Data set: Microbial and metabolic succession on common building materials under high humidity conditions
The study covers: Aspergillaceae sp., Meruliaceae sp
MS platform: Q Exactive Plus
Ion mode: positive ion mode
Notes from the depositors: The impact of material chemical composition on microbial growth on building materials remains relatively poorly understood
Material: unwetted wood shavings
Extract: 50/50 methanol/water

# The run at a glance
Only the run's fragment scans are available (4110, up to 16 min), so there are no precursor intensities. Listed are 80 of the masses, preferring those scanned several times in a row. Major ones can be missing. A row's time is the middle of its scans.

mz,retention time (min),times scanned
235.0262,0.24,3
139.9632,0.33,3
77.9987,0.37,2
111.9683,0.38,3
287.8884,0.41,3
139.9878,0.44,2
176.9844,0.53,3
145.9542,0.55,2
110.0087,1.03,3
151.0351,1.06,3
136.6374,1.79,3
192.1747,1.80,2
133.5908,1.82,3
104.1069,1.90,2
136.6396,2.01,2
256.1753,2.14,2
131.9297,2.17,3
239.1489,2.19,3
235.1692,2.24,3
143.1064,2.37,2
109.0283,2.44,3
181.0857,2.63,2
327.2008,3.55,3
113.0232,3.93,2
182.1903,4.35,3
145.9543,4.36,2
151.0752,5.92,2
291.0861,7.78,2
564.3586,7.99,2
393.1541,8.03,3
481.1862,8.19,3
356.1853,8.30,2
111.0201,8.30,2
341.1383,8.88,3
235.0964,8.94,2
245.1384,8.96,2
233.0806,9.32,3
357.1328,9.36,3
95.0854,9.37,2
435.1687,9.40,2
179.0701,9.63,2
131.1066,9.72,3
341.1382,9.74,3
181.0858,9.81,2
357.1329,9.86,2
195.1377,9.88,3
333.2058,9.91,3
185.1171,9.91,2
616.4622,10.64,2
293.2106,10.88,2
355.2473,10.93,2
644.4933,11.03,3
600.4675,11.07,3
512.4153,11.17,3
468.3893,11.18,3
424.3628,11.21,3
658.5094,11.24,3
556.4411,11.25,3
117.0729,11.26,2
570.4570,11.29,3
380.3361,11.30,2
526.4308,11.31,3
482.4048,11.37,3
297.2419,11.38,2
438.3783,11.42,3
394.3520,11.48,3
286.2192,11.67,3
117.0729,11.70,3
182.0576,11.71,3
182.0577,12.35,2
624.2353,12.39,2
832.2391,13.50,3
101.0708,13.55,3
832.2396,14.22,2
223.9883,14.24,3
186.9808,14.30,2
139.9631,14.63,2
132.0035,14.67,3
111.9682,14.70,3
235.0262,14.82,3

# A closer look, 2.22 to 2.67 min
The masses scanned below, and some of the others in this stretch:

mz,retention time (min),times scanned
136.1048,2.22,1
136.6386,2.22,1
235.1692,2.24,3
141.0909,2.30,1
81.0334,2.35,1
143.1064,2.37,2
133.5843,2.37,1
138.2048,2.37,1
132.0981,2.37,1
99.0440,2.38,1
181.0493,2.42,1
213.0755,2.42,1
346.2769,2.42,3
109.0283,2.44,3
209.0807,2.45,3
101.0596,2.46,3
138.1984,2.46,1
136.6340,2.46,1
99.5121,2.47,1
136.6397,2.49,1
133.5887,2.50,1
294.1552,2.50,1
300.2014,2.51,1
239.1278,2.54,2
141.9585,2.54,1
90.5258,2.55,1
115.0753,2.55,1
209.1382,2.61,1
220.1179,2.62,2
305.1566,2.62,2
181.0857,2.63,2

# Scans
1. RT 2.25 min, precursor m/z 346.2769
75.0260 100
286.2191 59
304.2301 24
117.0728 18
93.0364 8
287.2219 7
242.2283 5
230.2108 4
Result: Losses from the precursor: C3H6 to 304.2301. Candidate ion formulas, none certain: C19H40NO2S+ 0.23. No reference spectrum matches.

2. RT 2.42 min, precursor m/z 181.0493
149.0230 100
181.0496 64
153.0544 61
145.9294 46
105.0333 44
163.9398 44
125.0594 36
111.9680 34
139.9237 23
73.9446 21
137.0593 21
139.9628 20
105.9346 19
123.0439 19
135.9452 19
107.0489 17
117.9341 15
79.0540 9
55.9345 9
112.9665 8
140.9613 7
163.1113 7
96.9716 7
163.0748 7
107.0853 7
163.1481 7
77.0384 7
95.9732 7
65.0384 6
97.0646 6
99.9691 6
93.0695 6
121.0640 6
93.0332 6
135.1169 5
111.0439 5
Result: Ion C9H9O4+, likely [M+H]+ of C9H8O4; structure open. Estimated probability 0.81.
Assigned peaks:
  65.0384 C5H5+
  77.0384 C6H5+
  79.0540 C6H7+
  93.0332 C6H5O+ (loss of C3H4O3)
  93.0695 C7H9+ (loss of C2O4)
  97.0646 C6H9O+ (loss of C3O3)
  105.0333 C7H5O+ (loss of C2H4O3)
  107.0489 C7H7O+ (loss of C2H2O3)
  111.0439 C6H7O2+ (loss of C3H2O2)
  123.0439 C7H7O2+ (loss of C2H2O2)
  125.0594 C7H9O2+ (loss of C2O2)
  137.0593 C8H9O2+ (loss of CO2)
  149.0230 C8H5O3+ (loss of CH4O)
  153.0544 C8H9O3+ (loss of CO)
  181.0496 C9H9O4+ precursor

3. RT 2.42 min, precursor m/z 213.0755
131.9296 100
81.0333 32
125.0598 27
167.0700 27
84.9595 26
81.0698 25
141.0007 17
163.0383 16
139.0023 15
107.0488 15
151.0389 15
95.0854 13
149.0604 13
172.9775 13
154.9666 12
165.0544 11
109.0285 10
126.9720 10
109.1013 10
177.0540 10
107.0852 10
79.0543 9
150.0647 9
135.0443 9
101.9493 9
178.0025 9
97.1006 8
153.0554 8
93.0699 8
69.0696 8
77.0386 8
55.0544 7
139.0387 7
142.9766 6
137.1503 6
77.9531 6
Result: Composition C10H13O5+; not identified further. Estimated probability 0.96.
Assigned peaks:
  55.0544 C4H7+
  69.0696 C5H9+
  77.0386 C6H5+
  79.0543 C6H7+
  81.0333 C5H5O+
  81.0698 C6H9+
  93.0699 C7H9+
  95.0854 C7H11+
  97.1006 C7H13+
  107.0488 C7H7O+
  107.0852 C8H11+
  109.0285 C6H5O2+
  125.0598 C7H9O2+ (loss of C3H4O3)
  135.0443 C8H7O2+ (loss of C2H6O3)
  139.0387 C7H7O3+ (loss of C3H6O2)
  149.0604 C9H9O2+ (loss of CH2O2 + H2O)
  151.0389 C8H7O3+ (loss of C2H6O2)
  153.0554 C8H9O3+ (loss of C2H4O2)
  163.0383 C9H7O3+
  165.0544 C9H9O3+ (loss of CH4O2)
  167.0700 C9H11O3+ (loss of CH2O2)
  177.0540 C10H9O3+ (loss of 2 H2O)

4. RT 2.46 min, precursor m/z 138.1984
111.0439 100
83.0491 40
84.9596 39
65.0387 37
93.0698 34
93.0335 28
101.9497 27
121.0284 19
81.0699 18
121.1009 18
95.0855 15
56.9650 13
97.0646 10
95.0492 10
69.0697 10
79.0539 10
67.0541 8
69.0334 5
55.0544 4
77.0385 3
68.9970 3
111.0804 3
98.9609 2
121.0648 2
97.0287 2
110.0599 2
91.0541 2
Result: No confident formula. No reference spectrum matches.

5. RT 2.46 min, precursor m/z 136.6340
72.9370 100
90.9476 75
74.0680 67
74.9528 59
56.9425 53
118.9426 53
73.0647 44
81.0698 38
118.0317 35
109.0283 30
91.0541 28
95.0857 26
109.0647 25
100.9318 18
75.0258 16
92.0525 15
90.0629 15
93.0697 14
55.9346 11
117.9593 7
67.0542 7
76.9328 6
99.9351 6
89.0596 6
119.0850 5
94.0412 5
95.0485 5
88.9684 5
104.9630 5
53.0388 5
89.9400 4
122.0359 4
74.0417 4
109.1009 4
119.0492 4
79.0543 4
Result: No confident formula. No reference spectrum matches.

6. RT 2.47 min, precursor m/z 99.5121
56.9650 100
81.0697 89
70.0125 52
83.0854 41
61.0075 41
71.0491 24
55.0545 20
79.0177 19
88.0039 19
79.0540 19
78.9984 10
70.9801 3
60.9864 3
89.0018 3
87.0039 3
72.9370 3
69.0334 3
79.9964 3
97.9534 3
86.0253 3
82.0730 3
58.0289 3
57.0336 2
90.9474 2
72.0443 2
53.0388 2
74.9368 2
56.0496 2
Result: No confident formula. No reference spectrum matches.

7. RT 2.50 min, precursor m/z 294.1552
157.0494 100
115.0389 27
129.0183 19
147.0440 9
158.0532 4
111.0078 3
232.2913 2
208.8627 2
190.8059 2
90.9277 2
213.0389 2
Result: [M+NH4]+ of C12H20O7, probably Triethyl citrate, CCOC(=O)CC(O)(CC(=O)OCC)C(=O)OCC. Estimated probability 0.86. Likely class: Carboxylic acids and derivatives.
Assigned peaks:
  115.0389 C5H7O3+
  129.0183 C5H5O4+
  147.0440 C9H7O2+
  157.0494 C7H9O4+
Candidates for C12H20O7 [M+NH4]+, with the chance of each:
  Triethyl citrate, CCOC(=O)CC(O)(CC(=O)OCC)C(=O)OCC: 86%
  none of these: 14%

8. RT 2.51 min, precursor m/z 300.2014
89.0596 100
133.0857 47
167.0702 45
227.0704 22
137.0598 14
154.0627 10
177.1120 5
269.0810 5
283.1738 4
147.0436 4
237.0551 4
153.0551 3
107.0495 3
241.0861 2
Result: [M+NH4]+ of C12H26O7, probably Hexaethylene glycol, OCCOCCOCCOCCOCCOCCO. Estimated probability 0.86. Likely class: Organooxygen compounds.
Assigned peaks:
  89.0596 C4H9O2+
  133.0857 C6H13O3+
  137.0598 C8H9O2+
  283.1738 C12H27O7+ (loss of NH3)
Candidates for C12H26O7 [M+NH4]+, with the chance of each:
  Hexaethylene glycol, OCCOCCOCCOCCOCCOCCO: 86%
  none of these: 14%

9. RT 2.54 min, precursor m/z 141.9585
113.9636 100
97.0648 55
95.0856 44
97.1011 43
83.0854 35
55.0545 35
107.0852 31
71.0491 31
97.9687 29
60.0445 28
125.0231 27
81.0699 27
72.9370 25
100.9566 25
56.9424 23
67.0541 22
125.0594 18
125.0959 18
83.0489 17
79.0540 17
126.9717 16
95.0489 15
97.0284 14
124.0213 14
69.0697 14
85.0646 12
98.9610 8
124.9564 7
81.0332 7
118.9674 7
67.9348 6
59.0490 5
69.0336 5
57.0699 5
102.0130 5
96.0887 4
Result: Reads as iron adduct ion (FeC3H4NO2+). Estimated probability 0.97.

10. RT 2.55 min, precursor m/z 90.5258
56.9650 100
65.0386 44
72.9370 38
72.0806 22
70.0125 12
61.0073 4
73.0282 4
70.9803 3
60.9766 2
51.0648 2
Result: No confident formula. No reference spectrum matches.

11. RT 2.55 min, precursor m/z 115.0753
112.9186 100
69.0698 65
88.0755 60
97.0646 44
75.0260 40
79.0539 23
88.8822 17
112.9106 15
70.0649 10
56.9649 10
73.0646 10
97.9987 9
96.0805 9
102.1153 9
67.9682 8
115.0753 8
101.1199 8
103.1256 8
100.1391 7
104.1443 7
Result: Losses from the precursor: H2O to 97.0646, 2 H2O to 79.0539, CH2O2 to 69.0698. Fragments with one fitting formula: 70.0649 C4H8N+, 69.0698 C5H9+. No confident formula. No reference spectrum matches.

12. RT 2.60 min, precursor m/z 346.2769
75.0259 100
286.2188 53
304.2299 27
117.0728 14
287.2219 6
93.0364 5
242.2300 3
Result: Losses from the precursor: C3H6 to 304.2299. Candidate ion formulas, none certain: C19H40NO2S+ 0.55. The first would be C19H39NO2S as [M+H]+. Under C19H40NO2S+: assigned ions: 304.2299 C16H34NO2S+, 286.2188 C16H32NOS+, 117.0728 C6H13S+, 93.0364 C3H9OS+, 75.0259 C3H7S+. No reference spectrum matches.

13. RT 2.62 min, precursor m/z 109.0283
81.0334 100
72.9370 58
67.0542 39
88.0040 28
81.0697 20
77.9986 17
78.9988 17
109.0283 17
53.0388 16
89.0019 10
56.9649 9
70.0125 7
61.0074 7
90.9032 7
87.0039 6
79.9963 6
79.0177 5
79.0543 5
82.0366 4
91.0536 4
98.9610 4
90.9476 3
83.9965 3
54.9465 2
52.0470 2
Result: Composition C6H5O2+; not identified further.

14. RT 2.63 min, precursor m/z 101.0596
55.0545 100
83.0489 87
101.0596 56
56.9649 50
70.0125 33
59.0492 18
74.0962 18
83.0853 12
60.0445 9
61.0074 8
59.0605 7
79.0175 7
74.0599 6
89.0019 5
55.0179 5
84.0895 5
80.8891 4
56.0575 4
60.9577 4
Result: Ion C5H9O2+, likely [M+H]+ of C5H8O2; structure open. Estimated probability 0.95.
Assigned peaks:
  55.0179 C3H3O+ (loss of C2H6O)
  55.0545 C4H7+ (loss of CH2O2)
  59.0492 C3H7O+ (loss of C2H2O)
  83.0489 C5H7O+ (loss of H2O)
  101.0596 C5H9O2+ precursor
Candidates for C5H8O2 [M+H]+, with the chance of each:
  Acetylacetone, CC(=O)CC(C)=O: 18%
  3,3-Dimethylacrylic acid, CC(C)=CC(=O)O: 6%
  Glutaraldehyde, O=CCCCC=O: 5%
  Gamma-Valerolactone, CC1CCC(=O)O1: 5%
  4-Oxopentanal, CC(=O)CCC=O: 4%
  none of these: 62%

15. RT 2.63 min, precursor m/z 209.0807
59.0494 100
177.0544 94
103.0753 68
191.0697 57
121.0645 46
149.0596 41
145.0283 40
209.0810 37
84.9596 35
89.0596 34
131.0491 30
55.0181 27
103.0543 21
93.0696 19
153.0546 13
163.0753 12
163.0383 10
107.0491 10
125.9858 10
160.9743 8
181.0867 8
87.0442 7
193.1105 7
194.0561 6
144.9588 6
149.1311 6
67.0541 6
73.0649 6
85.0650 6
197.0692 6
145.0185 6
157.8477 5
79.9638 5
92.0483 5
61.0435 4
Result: Composition C11H13O4+; not identified further. Estimated probability 1.00.
Assigned peaks:
  55.0181 C3H3O+
  59.0494 C3H7O+
  67.0541 C5H7+
  73.0649 C4H9O+
  85.0650 C5H9O+
  87.0442 C4H7O2+
  89.0596 C4H9O2+
  93.0696 C7H9+
  103.0543 C8H7+
  107.0491 C7H7O+
  121.0645 C8H9O+ (loss of C3H4O3)
  131.0491 C9H7O+ (loss of C2H6O3)
  145.0283 C9H5O2+
  149.0596 C9H9O2+ (loss of C2H4O2)
  153.0546 C8H9O3+ (loss of C3H4O)
  163.0383 C9H7O3+ (loss of C2H6O)
  163.0753 C10H11O2+ (loss of CH2O2)
  177.0544 C10H9O3+ (loss of CH4O)
  181.0867 C10H13O3+ (loss of CO)
  191.0697 C11H11O3+ (loss of H2O)
  209.0810 C11H13O4+ precursor

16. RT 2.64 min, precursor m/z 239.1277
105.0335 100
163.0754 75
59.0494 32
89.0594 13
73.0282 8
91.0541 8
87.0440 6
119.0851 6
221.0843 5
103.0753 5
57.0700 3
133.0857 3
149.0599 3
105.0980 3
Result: Ion C13H19O4+, likely [M+H]+ of C13H18O4; structure open. Estimated probability 0.98.
Assigned peaks:
  59.0494 C3H7O+
  73.0282 C3H5O2+
  87.0440 C4H7O2+
  89.0594 C4H9O2+
  91.0541 C7H7+
  103.0753 C5H11O2+
  105.0335 C7H5O+
  119.0851 C9H11+
  163.0754 C10H11O2+ (loss of C3H8O2)
Candidates for C13H18O4 [M+H]+, with the chance of each:
  2-[2-(2-methoxyethoxy)ethoxy]-1-phenylethanone, COCCOCCOCC(=O)c1ccccc1: 14%
  1-(2-hydroxypropoxy)propan-2-yl benzoate, CC(O)COCC(C)OC(=O)c1ccccc1: 9%
  none of these: 77%

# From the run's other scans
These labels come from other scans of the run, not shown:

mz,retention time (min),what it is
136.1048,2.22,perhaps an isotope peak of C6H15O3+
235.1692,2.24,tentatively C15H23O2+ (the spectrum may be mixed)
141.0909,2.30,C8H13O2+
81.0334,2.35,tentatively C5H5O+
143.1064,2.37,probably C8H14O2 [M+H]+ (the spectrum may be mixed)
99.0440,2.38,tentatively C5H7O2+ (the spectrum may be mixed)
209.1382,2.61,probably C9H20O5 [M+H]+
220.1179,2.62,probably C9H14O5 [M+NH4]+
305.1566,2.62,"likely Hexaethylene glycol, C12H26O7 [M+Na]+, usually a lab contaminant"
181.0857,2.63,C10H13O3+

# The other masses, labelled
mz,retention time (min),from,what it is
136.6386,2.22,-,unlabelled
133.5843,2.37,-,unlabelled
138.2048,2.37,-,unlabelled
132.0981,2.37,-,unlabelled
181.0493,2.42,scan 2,probably C9H8O4 [M+H]+
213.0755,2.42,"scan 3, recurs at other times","C10H13O5+ (perhaps background, or a peak's tail)"
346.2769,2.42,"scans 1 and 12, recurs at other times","unlabelled (perhaps background, or a peak's tail)"
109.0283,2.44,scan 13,probably C6H5O2+
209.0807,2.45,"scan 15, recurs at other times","C11H13O4+ (perhaps background, or a peak's tail)"
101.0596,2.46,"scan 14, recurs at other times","probably C5H8O2 [M+H]+ (perhaps background, or a peak's tail)"
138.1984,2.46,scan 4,unlabelled
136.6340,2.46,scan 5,unlabelled
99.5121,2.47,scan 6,unlabelled
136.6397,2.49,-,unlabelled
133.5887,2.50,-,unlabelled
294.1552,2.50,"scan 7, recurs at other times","likely Triethyl citrate, C12H20O7 [M+NH4]+, usually a lab contaminant (perhaps background, or a peak's tail)"
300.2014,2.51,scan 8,"likely Hexaethylene glycol, C12H26O7 [M+NH4]+, usually a lab contaminant"
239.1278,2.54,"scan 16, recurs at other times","probably C13H18O4 [M+H]+ (perhaps background, or a peak's tail)"
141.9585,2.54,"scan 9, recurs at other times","probably an iron adduct ion (perhaps background, or a peak's tail)"
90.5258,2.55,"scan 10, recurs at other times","unlabelled (perhaps background, or a peak's tail)"
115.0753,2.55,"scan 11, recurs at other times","unlabelled (perhaps background, or a peak's tail)"